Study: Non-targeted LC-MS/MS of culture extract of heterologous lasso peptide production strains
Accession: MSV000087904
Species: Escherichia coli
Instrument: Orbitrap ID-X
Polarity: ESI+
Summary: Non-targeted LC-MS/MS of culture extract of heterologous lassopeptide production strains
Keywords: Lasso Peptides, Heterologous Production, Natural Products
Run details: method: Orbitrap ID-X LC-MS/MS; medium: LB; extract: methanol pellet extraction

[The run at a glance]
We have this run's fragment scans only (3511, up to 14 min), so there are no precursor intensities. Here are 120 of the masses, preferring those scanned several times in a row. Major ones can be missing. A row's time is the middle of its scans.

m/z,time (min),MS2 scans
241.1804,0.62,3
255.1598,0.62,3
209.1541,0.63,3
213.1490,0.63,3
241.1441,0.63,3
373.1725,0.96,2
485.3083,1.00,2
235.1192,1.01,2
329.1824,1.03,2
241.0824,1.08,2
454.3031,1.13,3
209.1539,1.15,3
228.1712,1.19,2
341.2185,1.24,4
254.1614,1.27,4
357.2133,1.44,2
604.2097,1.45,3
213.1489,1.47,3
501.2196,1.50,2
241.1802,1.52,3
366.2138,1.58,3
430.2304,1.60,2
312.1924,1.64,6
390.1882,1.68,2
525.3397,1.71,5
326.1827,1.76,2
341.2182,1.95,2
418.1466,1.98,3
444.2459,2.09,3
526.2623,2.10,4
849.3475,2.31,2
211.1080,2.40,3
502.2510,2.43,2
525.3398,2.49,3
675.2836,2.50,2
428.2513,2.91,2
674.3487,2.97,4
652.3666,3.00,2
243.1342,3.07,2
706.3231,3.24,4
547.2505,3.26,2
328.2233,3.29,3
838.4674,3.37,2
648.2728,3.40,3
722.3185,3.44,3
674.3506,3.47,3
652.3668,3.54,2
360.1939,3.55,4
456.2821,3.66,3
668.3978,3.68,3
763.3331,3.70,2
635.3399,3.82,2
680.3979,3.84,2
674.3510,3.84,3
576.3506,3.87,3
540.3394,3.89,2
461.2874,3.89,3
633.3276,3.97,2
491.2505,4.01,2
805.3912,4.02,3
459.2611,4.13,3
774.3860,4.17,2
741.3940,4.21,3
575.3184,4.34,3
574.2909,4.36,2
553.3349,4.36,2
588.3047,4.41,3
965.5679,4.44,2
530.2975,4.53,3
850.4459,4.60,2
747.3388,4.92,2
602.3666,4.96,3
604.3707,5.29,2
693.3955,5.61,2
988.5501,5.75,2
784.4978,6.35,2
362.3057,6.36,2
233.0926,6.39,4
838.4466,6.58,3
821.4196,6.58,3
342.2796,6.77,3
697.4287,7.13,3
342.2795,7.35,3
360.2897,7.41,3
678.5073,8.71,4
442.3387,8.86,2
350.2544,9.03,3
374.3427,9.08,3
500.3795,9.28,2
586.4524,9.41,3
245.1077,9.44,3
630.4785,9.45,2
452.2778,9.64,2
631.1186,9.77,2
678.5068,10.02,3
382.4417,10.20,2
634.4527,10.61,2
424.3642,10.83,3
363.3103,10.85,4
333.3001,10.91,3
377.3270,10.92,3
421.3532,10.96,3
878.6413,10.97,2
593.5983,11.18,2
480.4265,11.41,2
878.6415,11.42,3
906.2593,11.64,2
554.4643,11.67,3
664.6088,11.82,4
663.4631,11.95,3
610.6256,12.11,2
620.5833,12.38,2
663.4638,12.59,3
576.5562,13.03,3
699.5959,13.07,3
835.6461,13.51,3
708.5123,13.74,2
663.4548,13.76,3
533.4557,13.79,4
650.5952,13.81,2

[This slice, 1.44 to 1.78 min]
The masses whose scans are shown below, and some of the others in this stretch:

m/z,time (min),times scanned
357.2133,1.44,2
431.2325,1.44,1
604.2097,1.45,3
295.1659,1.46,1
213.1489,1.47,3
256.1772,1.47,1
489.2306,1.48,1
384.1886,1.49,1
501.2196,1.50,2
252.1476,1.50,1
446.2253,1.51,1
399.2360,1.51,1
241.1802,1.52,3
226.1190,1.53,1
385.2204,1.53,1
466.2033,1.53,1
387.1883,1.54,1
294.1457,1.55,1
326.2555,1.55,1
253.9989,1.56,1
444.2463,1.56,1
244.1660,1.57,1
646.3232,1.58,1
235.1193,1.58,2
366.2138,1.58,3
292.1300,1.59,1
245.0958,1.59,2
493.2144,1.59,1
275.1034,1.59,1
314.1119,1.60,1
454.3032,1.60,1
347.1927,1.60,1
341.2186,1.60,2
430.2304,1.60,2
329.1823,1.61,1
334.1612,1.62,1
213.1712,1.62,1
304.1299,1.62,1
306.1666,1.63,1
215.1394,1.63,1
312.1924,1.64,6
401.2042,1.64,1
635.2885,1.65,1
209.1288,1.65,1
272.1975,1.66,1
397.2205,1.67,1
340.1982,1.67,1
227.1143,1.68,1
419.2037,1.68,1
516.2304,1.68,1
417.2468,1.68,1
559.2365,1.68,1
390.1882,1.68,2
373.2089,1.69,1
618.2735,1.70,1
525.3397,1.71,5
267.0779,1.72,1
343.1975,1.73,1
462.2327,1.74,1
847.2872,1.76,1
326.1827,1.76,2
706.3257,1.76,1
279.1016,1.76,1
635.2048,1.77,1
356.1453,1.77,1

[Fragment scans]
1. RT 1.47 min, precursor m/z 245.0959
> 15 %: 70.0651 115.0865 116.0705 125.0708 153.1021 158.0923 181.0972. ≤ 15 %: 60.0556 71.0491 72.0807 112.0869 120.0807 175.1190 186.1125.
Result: Tentatively Cyclo(L-Pro-OMet), C[S+]([O-])CCC1NC(=O)C2CCCN2C1=O or a related isomer (C10H16N2O3S, [M+H]+). Estimated probability 0.58. Class: Carboxylic acids and derivatives.
Peak assignments:
  186.1125 C9H16NO3+
  181.0972 C9H13N2O2+
  153.1021 C8H13N2O+
  125.0708 C6H9N2O+
  120.0807 C8H10N+
  116.0705 C5H10NO2+
  115.0865 C5H11N2O+
  72.0807 C4H10N+
  71.0491 C4H7O+
  70.0651 C4H8N+

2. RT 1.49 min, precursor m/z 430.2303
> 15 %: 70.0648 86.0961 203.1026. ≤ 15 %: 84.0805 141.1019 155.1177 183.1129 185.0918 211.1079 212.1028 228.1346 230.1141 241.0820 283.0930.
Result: Ion C18H32N5O7+, likely [M+H]+ of C18H31N5O7; structure open. Estimated probability 1.00. Class: Polypeptides.
Possible structures for C18H31N5O7 [M+H]+ (probability):
  CCC(C)C(N)C(=O)NC(CC(N)=O)C(=O)N1CCCC1C(=O)NC(CO)C(=O)O (in silico) (0.14)
  other (0.86)
Peak assignments:
  283.0930 C12H15N2O6+
  228.1346 C10H18N3O3+
  211.1079 C10H15N2O3+
  203.1026 C8H15N2O4+
  183.1129 C9H15N2O2+
  86.0961 C5H12N+
  70.0648 C4H8N+

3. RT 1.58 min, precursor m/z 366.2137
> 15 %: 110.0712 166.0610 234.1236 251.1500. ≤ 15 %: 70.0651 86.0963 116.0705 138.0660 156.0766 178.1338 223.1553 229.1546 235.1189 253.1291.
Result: Tentatively CC(C)CC(N)C(=O)NC(Cc1cnc[nH]1)C(=O)N1CCCC1C(=O)O or a related isomer (C17H27N5O4, [M+H]+). Estimated probability 0.53.
Possible structures for C17H27N5O4 [M+H]+ (probability):
  CC(C)CC(N)C(=O)NC(Cc1cnc[nH]1)C(=O)N1CCCC1C(=O)O (0.37)
  CCC(C)C(N)C(=O)NC(Cc1cnc[nH]1)C(=O)N1CCCC1C(=O)O (0.17)
  other (0.46)
Peak assignments:
  251.1500 C12H19N4O2+
  235.1189 C11H15N4O2+
  234.1236 C12H16N3O2+
  223.1553 C11H19N4O+
  178.1338 C10H16N3+
  166.0610 C7H8N3O2+
  156.0766 C6H10N3O2+
  110.0712 C5H8N3+
  86.0963 C5H12N+
  70.0651 C4H8N+

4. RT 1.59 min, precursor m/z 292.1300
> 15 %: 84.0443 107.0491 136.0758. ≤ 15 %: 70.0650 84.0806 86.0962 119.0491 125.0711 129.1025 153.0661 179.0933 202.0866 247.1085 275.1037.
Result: Ion formula C14H18N3O4+; adduct and structure open. Estimated probability 1.00. Class: Carboxylic acids and derivatives.
Possible structures for C14H17N3O4 [M+H]+ (probability):
  NC(=O)CCC1NC(=O)C(Cc2ccc(O)cc2)NC1=O (in silico) (0.12)
  other (0.88)
Peak assignments:
  247.1085 C13H15N2O3+
  202.0866 C12H12NO2+
  136.0758 C8H10NO+
  119.0491 C8H7O+
  107.0491 C7H7O+
  84.0443 C4H6NO+
  70.0650 C4H8N+

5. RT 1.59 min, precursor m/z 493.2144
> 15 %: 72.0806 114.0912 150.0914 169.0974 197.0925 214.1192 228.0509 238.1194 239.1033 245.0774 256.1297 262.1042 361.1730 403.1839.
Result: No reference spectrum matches. No formula scored well. Small ions: 169.0974 C8H13N2O2+, 150.0914 C9H12NO+, 114.0912 C6H12NO+, 72.0806 C4H10N+.

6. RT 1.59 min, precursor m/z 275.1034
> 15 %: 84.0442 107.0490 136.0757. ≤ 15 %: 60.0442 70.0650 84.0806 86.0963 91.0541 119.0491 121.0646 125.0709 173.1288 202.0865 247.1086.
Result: Best ion formula, uncertain: C14H15N2O4+. Estimated probability 0.81.
Peak assignments:
  202.0865 C12H12NO2+
  136.0757 C8H10NO+
  121.0646 C8H9O+
  119.0491 C8H7O+
  107.0490 C7H7O+
  91.0541 C7H7+
  84.0806 C5H10N+
  84.0442 C4H6NO+

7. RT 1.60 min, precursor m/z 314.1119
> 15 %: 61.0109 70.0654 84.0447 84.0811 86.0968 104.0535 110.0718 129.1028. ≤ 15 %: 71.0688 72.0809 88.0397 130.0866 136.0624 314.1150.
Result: Ion formula C14H17N3NaO4+; adduct and structure open. Estimated probability 0.98. Class: Carboxylic acids and derivatives. This ion alone may not settle the call.
Peak assignments:
  136.0624 C7H8N2O+•
  130.0866 C6H12NO2+
  129.1028 C6H13N2O+
  110.0718 C5H8N3+
  88.0397 C3H6NO2+
  86.0968 C5H12N+
  84.0811 C5H10N+
  84.0447 C4H6NO+
  72.0809 C4H10N+
  70.0654 C4H8N+

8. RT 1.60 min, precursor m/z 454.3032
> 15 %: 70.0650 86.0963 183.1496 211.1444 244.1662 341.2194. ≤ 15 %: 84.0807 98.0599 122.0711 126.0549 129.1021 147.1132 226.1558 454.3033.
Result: Ion C22H40N5O5+, likely [M+H]+ of C22H39N5O5; structure open. Estimated probability 0.99. Class: Polypeptides.
Possible structures for C22H39N5O5 [M+H]+ (probability):
  CCC(C)C(N)C(=O)N1CCCC1C(=O)N1CCCC1C(=O)NC(CCCCN)C(=O)O (in silico) (0.20)
  other (0.80)
Peak assignments:
  454.3033 C22H40N5O5+ (precursor)
  244.1662 C11H22N3O3+
  226.1558 C11H20N3O2+
  211.1444 C11H19N2O2+
  183.1496 C10H19N2O+
  147.1132 C6H15N2O2+
  129.1021 C6H13N2O+
  126.0549 C6H8NO2+
  122.0711 C6H8N3+
  98.0599 C5H8NO+
  86.0963 C5H12N+
  84.0807 C5H10N+
  70.0650 C4H8N+

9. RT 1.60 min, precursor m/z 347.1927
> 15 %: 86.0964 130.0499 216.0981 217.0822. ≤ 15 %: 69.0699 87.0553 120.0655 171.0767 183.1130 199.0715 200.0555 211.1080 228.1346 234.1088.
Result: Tentatively Ile-Asn-Thr, CCC(C)C(N)C(=O)NC(CC(N)=O)C(=O)NC(C(=O)O)C(C)O or a related isomer (C14H26N4O6, [M+H]+). Estimated probability 0.52. Class: Polypeptides.
Possible structures for C14H26N4O6 [M+H]+ (probability):
  Ile-Asn-Thr, CCC(C)C(N)C(=O)NC(CC(N)=O)C(=O)NC(C(=O)O)C(C)O (0.42)
  Leu-Asn-Thr, CC(C)CC(N)C(=O)NC(CC(N)=O)C(=O)NC(C(=O)O)C(C)O (0.07)
  other (0.51)
Peak assignments:
  234.1088 C8H16N3O5+
  228.1346 C10H18N3O3+
  217.0822 C8H13N2O5+
  216.0981 C8H14N3O4+
  211.1080 C10H15N2O3+
  199.0715 C8H11N2O4+
  183.1130 C9H15N2O2+
  130.0499 C5H8NO3+
  87.0553 C3H7N2O+
  86.0964 C5H12N+
  69.0699 C5H9+

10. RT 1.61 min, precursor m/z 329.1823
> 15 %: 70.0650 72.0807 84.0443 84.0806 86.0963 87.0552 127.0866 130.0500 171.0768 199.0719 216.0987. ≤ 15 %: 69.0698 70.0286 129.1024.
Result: Ion C14H25N4O5+, likely [M+H]+ of C14H24N4O5; structure open. Estimated probability 0.81.
Peak assignments:
  199.0719 C8H11N2O4+
  171.0768 C7H11N2O3+
  130.0500 C5H8NO3+
  129.1024 C6H13N2O+
  127.0866 C6H11N2O+
  87.0552 C3H7N2O+
  86.0963 C5H12N+
  84.0806 C5H10N+
  84.0443 C4H6NO+
  72.0807 C4H10N+
  70.0650 C4H8N+
  70.0286 C3H4NO+
  69.0698 C5H9+

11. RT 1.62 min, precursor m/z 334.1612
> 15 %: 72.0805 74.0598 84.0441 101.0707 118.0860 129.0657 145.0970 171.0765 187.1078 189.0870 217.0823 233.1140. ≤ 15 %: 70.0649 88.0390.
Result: Tentatively Thr-Asp-Val, CC(C)C(NC(=O)C(CC(=O)O)NC(=O)C(N)C(C)O)C(=O)O or a related isomer (C13H23N3O7, [M+H]+). Estimated probability 0.52. Class: Carboxylic acids and derivatives.
Possible structures for C13H23N3O7 [M+H]+ (probability):
  Thr-Asp-Val, CC(C)C(NC(=O)C(CC(=O)O)NC(=O)C(N)C(C)O)C(=O)O (0.38)
  other (0.62)
Peak assignments:
  233.1140 C9H17N2O5+
  217.0823 C8H13N2O5+
  189.0870 C7H13N2O4+
  187.1078 C8H15N2O3+
  171.0765 C7H11N2O3+
  145.0970 C6H13N2O2+
  129.0657 C5H9N2O2+
  118.0860 C5H12NO2+
  101.0707 C4H9N2O+
  88.0390 C3H6NO2+
  84.0441 C4H6NO+
  74.0598 C3H8NO+
  72.0805 C4H10N+
  70.0649 C4H8N+

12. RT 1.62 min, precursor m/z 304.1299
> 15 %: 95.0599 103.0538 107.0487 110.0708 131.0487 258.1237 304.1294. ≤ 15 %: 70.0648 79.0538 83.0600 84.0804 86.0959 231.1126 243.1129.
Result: Best ion formula, uncertain: C15H18N3O4+. A better scan would help confirm this. Estimated probability 0.77.
Peak assignments:
  304.1294 C15H18N3O4+ (precursor)
  258.1237 C14H16N3O2+
  243.1129 C14H15N2O2+
  231.1126 C13H15N2O2+
  131.0487 C9H7O+
  110.0708 C5H8N3+
  107.0487 C7H7O+
  103.0538 C8H7+
  95.0599 C5H7N2+
  86.0959 C5H12N+
  84.0804 C5H10N+
  83.0600 C4H7N2+
  79.0538 C6H7+
  70.0648 C4H8N+

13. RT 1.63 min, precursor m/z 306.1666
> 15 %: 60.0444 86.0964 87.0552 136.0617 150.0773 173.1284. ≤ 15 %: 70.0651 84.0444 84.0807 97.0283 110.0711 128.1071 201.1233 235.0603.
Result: Ion C12H24N3O6+, likely [M+H]+ of C12H23N3O6; structure open. Estimated probability 0.92.
Peak assignments:
  201.1233 C9H17N2O3+
  173.1284 C8H17N2O2+
  128.1071 C7H14NO+
  110.0711 C5H8N3+
  97.0283 C5H5O2+
  87.0552 C3H7N2O+
  86.0964 C5H12N+
  84.0807 C5H10N+
  70.0651 C4H8N+
  60.0444 C2H6NO+

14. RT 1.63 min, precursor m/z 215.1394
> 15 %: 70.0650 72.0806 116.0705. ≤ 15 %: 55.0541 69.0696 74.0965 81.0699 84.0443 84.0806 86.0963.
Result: C10H18N2O3, seen as [M+H]+. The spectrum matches Valylproline, CC(C)C(N)C(=O)N1CCCC1C(=O)O (MSI level 2). Could also be H-Pro-Val-OH (CC(C)C(NC(=O)C1CCCN1)C(=O)O). Compound class: Organic acids and derivatives / Carboxylic acids and derivatives.
Peak assignments:
  116.0705 C5H10NO2+
  86.0963 C5H12N+
  84.0806 C5H10N+
  84.0443 C4H6NO+
  72.0806 C4H10N+
  70.0650 C4H8N+
  55.0541 C4H7+

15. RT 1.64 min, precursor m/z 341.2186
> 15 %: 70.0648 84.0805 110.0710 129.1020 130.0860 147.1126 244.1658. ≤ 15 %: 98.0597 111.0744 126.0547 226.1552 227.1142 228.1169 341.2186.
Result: Neutral formula C16H28N4O4 ([M+H]+); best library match prolylprolyllysine, SMILES NCCCCC(NC(=O)C1CCCN1C(=O)C1CCCN1)C(=O)O. Compound class: Polypeptides.
Peak assignments:
  341.2186 C16H29N4O4+ (precursor)
  244.1658 C11H22N3O3+ (piece *N1CCCC1C(=O)NC(CCCCN)C(=O)O)
  226.1552 C11H20N3O2+
  147.1126 C6H15N2O2+ (piece *NC(CCCCN)C(=O)O)
  130.0860 C6H12NO2+ (piece *C(CCCCN)C(=O)O)
  129.1020 C6H13N2O+
  126.0547 C6H8NO2+
  110.0710 C5H8N3+
  98.0597 C5H8NO+ (piece *C(=O)C1CCCN1)
  84.0805 C5H10N+
  70.0648 C4H8N+ pyrrolinium (proline/pyrrolidine immonium)

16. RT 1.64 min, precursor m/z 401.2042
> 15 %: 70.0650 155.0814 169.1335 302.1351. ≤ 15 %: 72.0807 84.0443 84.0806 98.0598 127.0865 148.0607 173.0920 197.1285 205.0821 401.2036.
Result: Ion C17H29N4O7+, likely [M+H]+ of C17H28N4O7; structure open. Estimated probability 1.00. Class: Polypeptides.
Possible structures for C17H28N4O7 [M+H]+ (probability):
  CC(C)C(N)C(=O)N1CCCC1C(=O)NCC(=O)NC(CCC(=O)O)C(=O)O (in silico) (0.20)
  other (0.80)
Peak assignments:
  401.2036 C17H29N4O7+ (precursor)
  302.1351 C12H20N3O6+
  205.0821 C7H13N2O5+
  197.1285 C10H17N2O2+
  169.1335 C9H17N2O+
  155.0814 C7H11N2O2+
  127.0865 C6H11N2O+
  72.0807 C4H10N+
  70.0650 C4H8N+

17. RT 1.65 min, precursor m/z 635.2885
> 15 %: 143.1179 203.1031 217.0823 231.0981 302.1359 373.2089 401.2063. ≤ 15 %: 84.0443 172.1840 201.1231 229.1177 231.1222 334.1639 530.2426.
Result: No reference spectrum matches. No formula scored well. Small ions: 143.1179 C7H15N2O+, 84.0443 C4H6NO+.

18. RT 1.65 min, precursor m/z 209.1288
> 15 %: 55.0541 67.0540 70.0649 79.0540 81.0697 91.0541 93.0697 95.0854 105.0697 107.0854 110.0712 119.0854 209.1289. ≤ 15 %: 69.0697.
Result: Ion formula C11H17N2O2+; adduct and structure open. This ion alone may not settle the call. Estimated probability 0.92.
Peak assignments:
  209.1289 C11H17N2O2+ (precursor)
  119.0854 C9H11+
  107.0854 C8H11+
  105.0697 C8H9+
  95.0854 C7H11+
  93.0697 C7H9+
  91.0541 C7H7+
  81.0697 C6H9+
  79.0540 C6H7+
  70.0649 C4H8N+
  69.0697 C5H9+
  67.0540 C5H7+
  55.0541 C4H7+

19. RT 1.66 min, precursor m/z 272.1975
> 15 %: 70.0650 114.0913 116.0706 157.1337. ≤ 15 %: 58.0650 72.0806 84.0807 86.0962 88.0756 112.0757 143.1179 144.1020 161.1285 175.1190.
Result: Best ion formula, uncertain: C13H26N3O3+. This spectrum alone may not be enough to confirm it. Estimated probability 0.62.
Peak assignments:
  161.1285 C7H17N2O2+
  157.1337 C8H17N2O+
  144.1020 C7H14NO2+
  143.1179 C7H15N2O+
  116.0706 C5H10NO2+
  114.0913 C6H12NO+
  112.0757 C6H10NO+
  88.0756 C4H10NO+
  86.0962 C5H12N+
  84.0807 C5H10N+
  72.0806 C4H10N+
  70.0650 C4H8N+
  58.0650 C3H8N+

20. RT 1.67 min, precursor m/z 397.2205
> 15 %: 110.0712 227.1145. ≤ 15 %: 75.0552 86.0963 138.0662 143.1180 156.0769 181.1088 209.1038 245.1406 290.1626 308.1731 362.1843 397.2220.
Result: Ion C17H29N6O5+, likely [M+H]+ of C17H28N6O5; structure open. Estimated probability 1.00. Class: Polypeptides.
Possible structures for C17H28N6O5 [M+H]+ (probability):
  CC(C)CC(NC(=O)CN)C(=O)NC(Cc1cnc[nH]1)C(=O)NC(C)C(=O)O (in silico) (0.12)
  CCC(C)C(NC(=O)CN)C(=O)NC(Cc1cnc[nH]1)C(=O)NC(C)C(=O)O (in silico) (0.10)
  other (0.78)
Peak assignments:
  397.2220 C17H29N6O5+ (precursor)
  227.1145 C9H15N4O3+
  209.1038 C9H13N4O2+
  156.0769 C6H10N3O2+
  143.1180 C7H15N2O+
  110.0712 C5H8N3+
  86.0963 C5H12N+

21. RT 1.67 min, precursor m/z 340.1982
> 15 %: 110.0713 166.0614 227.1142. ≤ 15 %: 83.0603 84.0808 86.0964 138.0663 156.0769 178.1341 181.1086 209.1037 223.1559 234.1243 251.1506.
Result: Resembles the [M+H]+ spectrum of Histidinyl-Isoleucine (CCC(C)C(NC(=O)C(N)Cc1cnc[nH]1)C(=O)O, m/z 269.1608); the precursor differs by +C3H5NO. Ion C15H26N5O4+, neutral C15H25N5O4. Probably an alanine-size residue added; the site is not known. Treat the relationship as a lead only.
Peak assignments:
  251.1506 C12H19N4O2+
  227.1142 C9H15N4O3+
  223.1559 C11H19N4O+
  209.1037 C9H13N4O2+
  181.1086 C8H13N4O+
  178.1341 C10H16N3+
  166.0614 C7H8N3O2+
  156.0769 C6H10N3O2+
  138.0663 C6H8N3O+
  110.0713 C5H8N3+
  86.0964 C5H12N+
  84.0808 C5H10N+
  83.0603 C4H7N2+

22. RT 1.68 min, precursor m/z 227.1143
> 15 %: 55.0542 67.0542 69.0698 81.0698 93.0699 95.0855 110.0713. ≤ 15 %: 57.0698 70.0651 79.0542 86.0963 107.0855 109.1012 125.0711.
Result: Ion C9H15N4O3+, likely [M+H]+ of C9H14N4O3; structure open. Estimated probability 0.99.
Peak assignments:
  125.0711 C6H9N2O+
  110.0713 C5H8N3+
  95.0855 C7H11+
  93.0699 C7H9+
  86.0963 C5H12N+
  81.0698 C6H9+
  79.0542 C6H7+
  70.0651 C4H8N+
  69.0698 C5H9+
  67.0542 C5H7+
  57.0698 C4H9+
  55.0542 C4H7+

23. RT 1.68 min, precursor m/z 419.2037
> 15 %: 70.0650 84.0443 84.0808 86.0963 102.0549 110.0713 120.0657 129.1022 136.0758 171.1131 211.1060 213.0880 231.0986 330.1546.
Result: Comes out with scan 20, and the two masses fit one molecule, C17H28N6O5, as [M+H]+ there and [M+Na]+ here. That would make the ion C17H28N6NaO5+.
Peak assignments:
  171.1131 C8H15N2O2+
  136.0758 C8H10NO+
  129.1022 C6H13N2O+
  120.0657 C4H10NO3+
  110.0713 C5H8N3+
  102.0549 C4H8NO2+
  86.0963 C5H12N+
  84.0808 C5H10N+
  84.0443 C4H6NO+
  70.0650 C4H8N+

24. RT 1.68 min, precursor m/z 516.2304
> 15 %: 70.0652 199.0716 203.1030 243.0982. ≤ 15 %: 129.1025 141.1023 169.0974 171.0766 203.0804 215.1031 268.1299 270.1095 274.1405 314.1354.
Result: Ion C21H34N5O10+, likely [M+H]+ of C21H33N5O10; structure open. Estimated probability 0.99.
Peak assignments:
  314.1354 C13H20N3O6+
  274.1405 C11H20N3O5+
  268.1299 C12H18N3O4+
  243.0982 C10H15N2O5+
  215.1031 C9H15N2O4+
  203.1030 C8H15N2O4+
  199.0716 C8H11N2O4+
  171.0766 C7H11N2O3+
  141.1023 C7H13N2O+
  70.0652 C4H8N+

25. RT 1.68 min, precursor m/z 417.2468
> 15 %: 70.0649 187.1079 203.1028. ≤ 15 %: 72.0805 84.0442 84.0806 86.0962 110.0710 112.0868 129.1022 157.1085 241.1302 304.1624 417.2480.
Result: Ion C17H33N6O6+, likely [M+H]+ of C17H32N6O6; structure open. Estimated probability 0.94.
Peak assignments:
  417.2480 C17H33N6O6+ (precursor)
  304.1624 C11H22N5O5+
  241.1302 C10H17N4O3+
  203.1028 C8H15N2O4+
  187.1079 C8H15N2O3+
  157.1085 C6H13N4O+
  129.1022 C6H13N2O+
  112.0868 C5H10N3+
  110.0710 C5H8N3+
  86.0962 C5H12N+
  84.0806 C5H10N+
  84.0442 C4H6NO+
  72.0805 C4H10N+
  70.0649 C4H8N+

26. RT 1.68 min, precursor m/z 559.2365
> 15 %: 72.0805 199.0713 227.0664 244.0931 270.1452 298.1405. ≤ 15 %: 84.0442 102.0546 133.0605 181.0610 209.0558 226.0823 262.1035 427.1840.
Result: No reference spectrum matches. No formula scored well. Small ions: 102.0546 C4H8NO2+, 84.0442 C4H6NO+, 72.0805 C4H10N+.

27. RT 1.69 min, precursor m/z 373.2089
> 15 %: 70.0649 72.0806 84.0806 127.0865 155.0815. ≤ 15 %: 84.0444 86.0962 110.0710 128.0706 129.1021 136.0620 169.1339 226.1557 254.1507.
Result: Ion C16H29N4O6+, likely [M+H]+ of C16H28N4O6; structure open. Estimated probability 0.94.
Peak assignments:
  254.1507 C12H20N3O3+
  226.1557 C11H20N3O2+
  169.1339 C9H17N2O+
  155.0815 C7H11N2O2+
  129.1021 C6H13N2O+
  127.0865 C6H11N2O+
  86.0962 C5H12N+
  84.0806 C5H10N+
  72.0806 C4H10N+
  70.0649 C4H8N+

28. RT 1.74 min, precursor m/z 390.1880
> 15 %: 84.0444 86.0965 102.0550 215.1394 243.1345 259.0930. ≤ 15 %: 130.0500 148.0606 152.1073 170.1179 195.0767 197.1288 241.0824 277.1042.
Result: Tentatively Leu-Glu-Glu, CC(C)CC(N)C(=O)NC(CCC(=O)O)C(=O)NC(CCC(=O)O)C(=O)O or a related isomer (C16H27N3O8, [M+H]+). Estimated probability 0.52. Class: Polypeptides.
Possible structures for C16H27N3O8 [M+H]+ (probability):
  Leu-Glu-Glu, CC(C)CC(N)C(=O)NC(CCC(=O)O)C(=O)NC(CCC(=O)O)C(=O)O (0.40)
  Ile-Glu-Glu, CCC(C)C(N)C(=O)NC(CCC(=O)O)C(=O)NC(CCC(=O)O)C(=O)O (0.06)
  other (0.54)
Peak assignments:
  259.0930 C10H15N2O6+
  243.1345 C11H19N2O4+
  241.0824 C10H13N2O5+
  215.1394 C10H19N2O3+
  197.1288 C10H17N2O2+
  148.0606 C5H10NO4+
  130.0500 C5H8NO3+
  102.0550 C4H8NO2+
  86.0965 C5H12N+
  84.0444 C4H6NO+

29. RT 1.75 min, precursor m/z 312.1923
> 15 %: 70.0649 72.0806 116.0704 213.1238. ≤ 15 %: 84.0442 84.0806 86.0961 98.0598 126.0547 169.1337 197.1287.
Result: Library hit: Val-pro-pro; C15H25N3O4; [M+H]+; CC(C)C(N)C(=O)N1CCCC1C(=O)N1CCCC1C(=O)O. Isomers are not excluded. Class: Polypeptides.
Peak assignments:
  213.1238 C10H17N2O3+ (piece *N1CCCC1C(=O)N1CCCC1C(=O)O)
  197.1287 C10H17N2O2+ (piece *C(=O)C1CCCN1C(=O)C(N)C(C)C)
  169.1337 C9H17N2O+ (piece *C1CCCN1C(=O)C(N)C(C)C)
  116.0704 C5H10NO2+ (piece *N1CCCC1C(=O)O)
  72.0806 C4H10N+ valine immonium
  70.0649 C4H8N+ pyrrolinium (proline/pyrrolidine immonium)

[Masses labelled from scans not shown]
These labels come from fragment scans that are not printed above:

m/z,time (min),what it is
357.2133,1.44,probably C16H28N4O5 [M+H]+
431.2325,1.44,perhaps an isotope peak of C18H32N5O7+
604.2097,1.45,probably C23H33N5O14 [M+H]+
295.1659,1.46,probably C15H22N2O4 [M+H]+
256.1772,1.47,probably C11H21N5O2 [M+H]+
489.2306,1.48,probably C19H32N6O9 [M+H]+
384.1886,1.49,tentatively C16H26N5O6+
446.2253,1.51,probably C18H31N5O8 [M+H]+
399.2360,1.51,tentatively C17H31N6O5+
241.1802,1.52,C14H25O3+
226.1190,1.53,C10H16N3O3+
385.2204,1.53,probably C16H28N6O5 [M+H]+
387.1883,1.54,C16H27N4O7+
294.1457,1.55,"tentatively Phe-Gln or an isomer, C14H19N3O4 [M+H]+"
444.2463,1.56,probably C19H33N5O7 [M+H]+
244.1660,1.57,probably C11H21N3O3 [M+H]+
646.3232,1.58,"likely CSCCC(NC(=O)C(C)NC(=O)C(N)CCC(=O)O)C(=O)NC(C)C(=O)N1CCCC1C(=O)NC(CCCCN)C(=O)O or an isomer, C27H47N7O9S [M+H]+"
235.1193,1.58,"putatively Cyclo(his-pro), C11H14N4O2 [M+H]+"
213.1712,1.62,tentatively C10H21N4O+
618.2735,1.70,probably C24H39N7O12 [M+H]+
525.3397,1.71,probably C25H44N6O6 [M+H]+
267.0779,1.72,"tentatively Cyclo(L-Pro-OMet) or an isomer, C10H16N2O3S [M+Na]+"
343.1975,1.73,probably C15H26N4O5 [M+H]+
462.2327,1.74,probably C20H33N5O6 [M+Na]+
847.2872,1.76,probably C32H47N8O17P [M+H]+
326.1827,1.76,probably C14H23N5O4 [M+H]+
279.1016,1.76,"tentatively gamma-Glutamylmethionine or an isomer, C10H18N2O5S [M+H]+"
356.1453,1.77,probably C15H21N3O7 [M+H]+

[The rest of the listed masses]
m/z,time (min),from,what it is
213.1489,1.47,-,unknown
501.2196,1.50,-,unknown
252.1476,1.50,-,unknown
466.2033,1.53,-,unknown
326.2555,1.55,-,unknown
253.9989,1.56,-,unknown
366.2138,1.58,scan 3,"tentatively CC(C)CC(N)C(=O)NC(Cc1cnc[nH]1)C(=O)N1CCCC1C(=O)O or an isomer, C17H27N5O4 [M+H]+"
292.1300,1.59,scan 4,C14H18N3O4+
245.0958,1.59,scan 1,"tentatively Cyclo(L-Pro-OMet) or an isomer, C10H16N2O3S [M+H]+"
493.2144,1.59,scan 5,unknown
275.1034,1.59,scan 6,tentatively C14H15N2O4+
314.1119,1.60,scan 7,probably C14H17N3NaO4+
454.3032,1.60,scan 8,probably C22H39N5O5 [M+H]+
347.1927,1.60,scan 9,"tentatively Ile-Asn-Thr or an isomer, C14H26N4O6 [M+H]+"
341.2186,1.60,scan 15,"putatively prolylprolyllysine, C16H28N4O4 [M+H]+"
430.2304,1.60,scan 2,probably C18H31N5O7 [M+H]+
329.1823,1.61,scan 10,probably C14H24N4O5 [M+H]+
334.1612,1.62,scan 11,"tentatively Thr-Asp-Val or an isomer, C13H23N3O7 [M+H]+"
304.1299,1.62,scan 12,tentatively C15H18N3O4+
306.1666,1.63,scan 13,probably C12H23N3O6 [M+H]+
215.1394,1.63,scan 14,"putatively Valylproline or an isomer, C10H18N2O3 [M+H]+"
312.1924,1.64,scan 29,"putatively Val-pro-pro, C15H25N3O4 [M+H]+"
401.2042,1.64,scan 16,probably C17H28N4O7 [M+H]+
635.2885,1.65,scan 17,unknown
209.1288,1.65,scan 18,probably C11H17N2O2+
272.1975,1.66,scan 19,tentatively C13H26N3O3+
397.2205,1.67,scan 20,probably C17H28N6O5 [M+H]+
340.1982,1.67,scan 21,probably C15H25N5O4 [M+H]+
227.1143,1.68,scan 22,probably C9H14N4O3 [M+H]+
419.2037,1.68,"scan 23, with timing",probably [M+Na]+ of the molecule that gives 397.2205 (C17H28N6O5)
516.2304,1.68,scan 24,probably C21H33N5O10 [M+H]+
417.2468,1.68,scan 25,probably C17H32N6O6 [M+H]+
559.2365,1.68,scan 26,unknown
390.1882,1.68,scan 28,"tentatively Leu-Glu-Glu or an isomer, C16H27N3O8 [M+H]+"
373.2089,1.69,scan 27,probably C16H28N4O6 [M+H]+
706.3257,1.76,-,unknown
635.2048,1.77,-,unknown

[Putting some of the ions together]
- At 1.67 min, 2 masses probably come from one molecule, C17H28N6O5: 397.2205 [M+H]+ and 419.2037 [M+Na]+.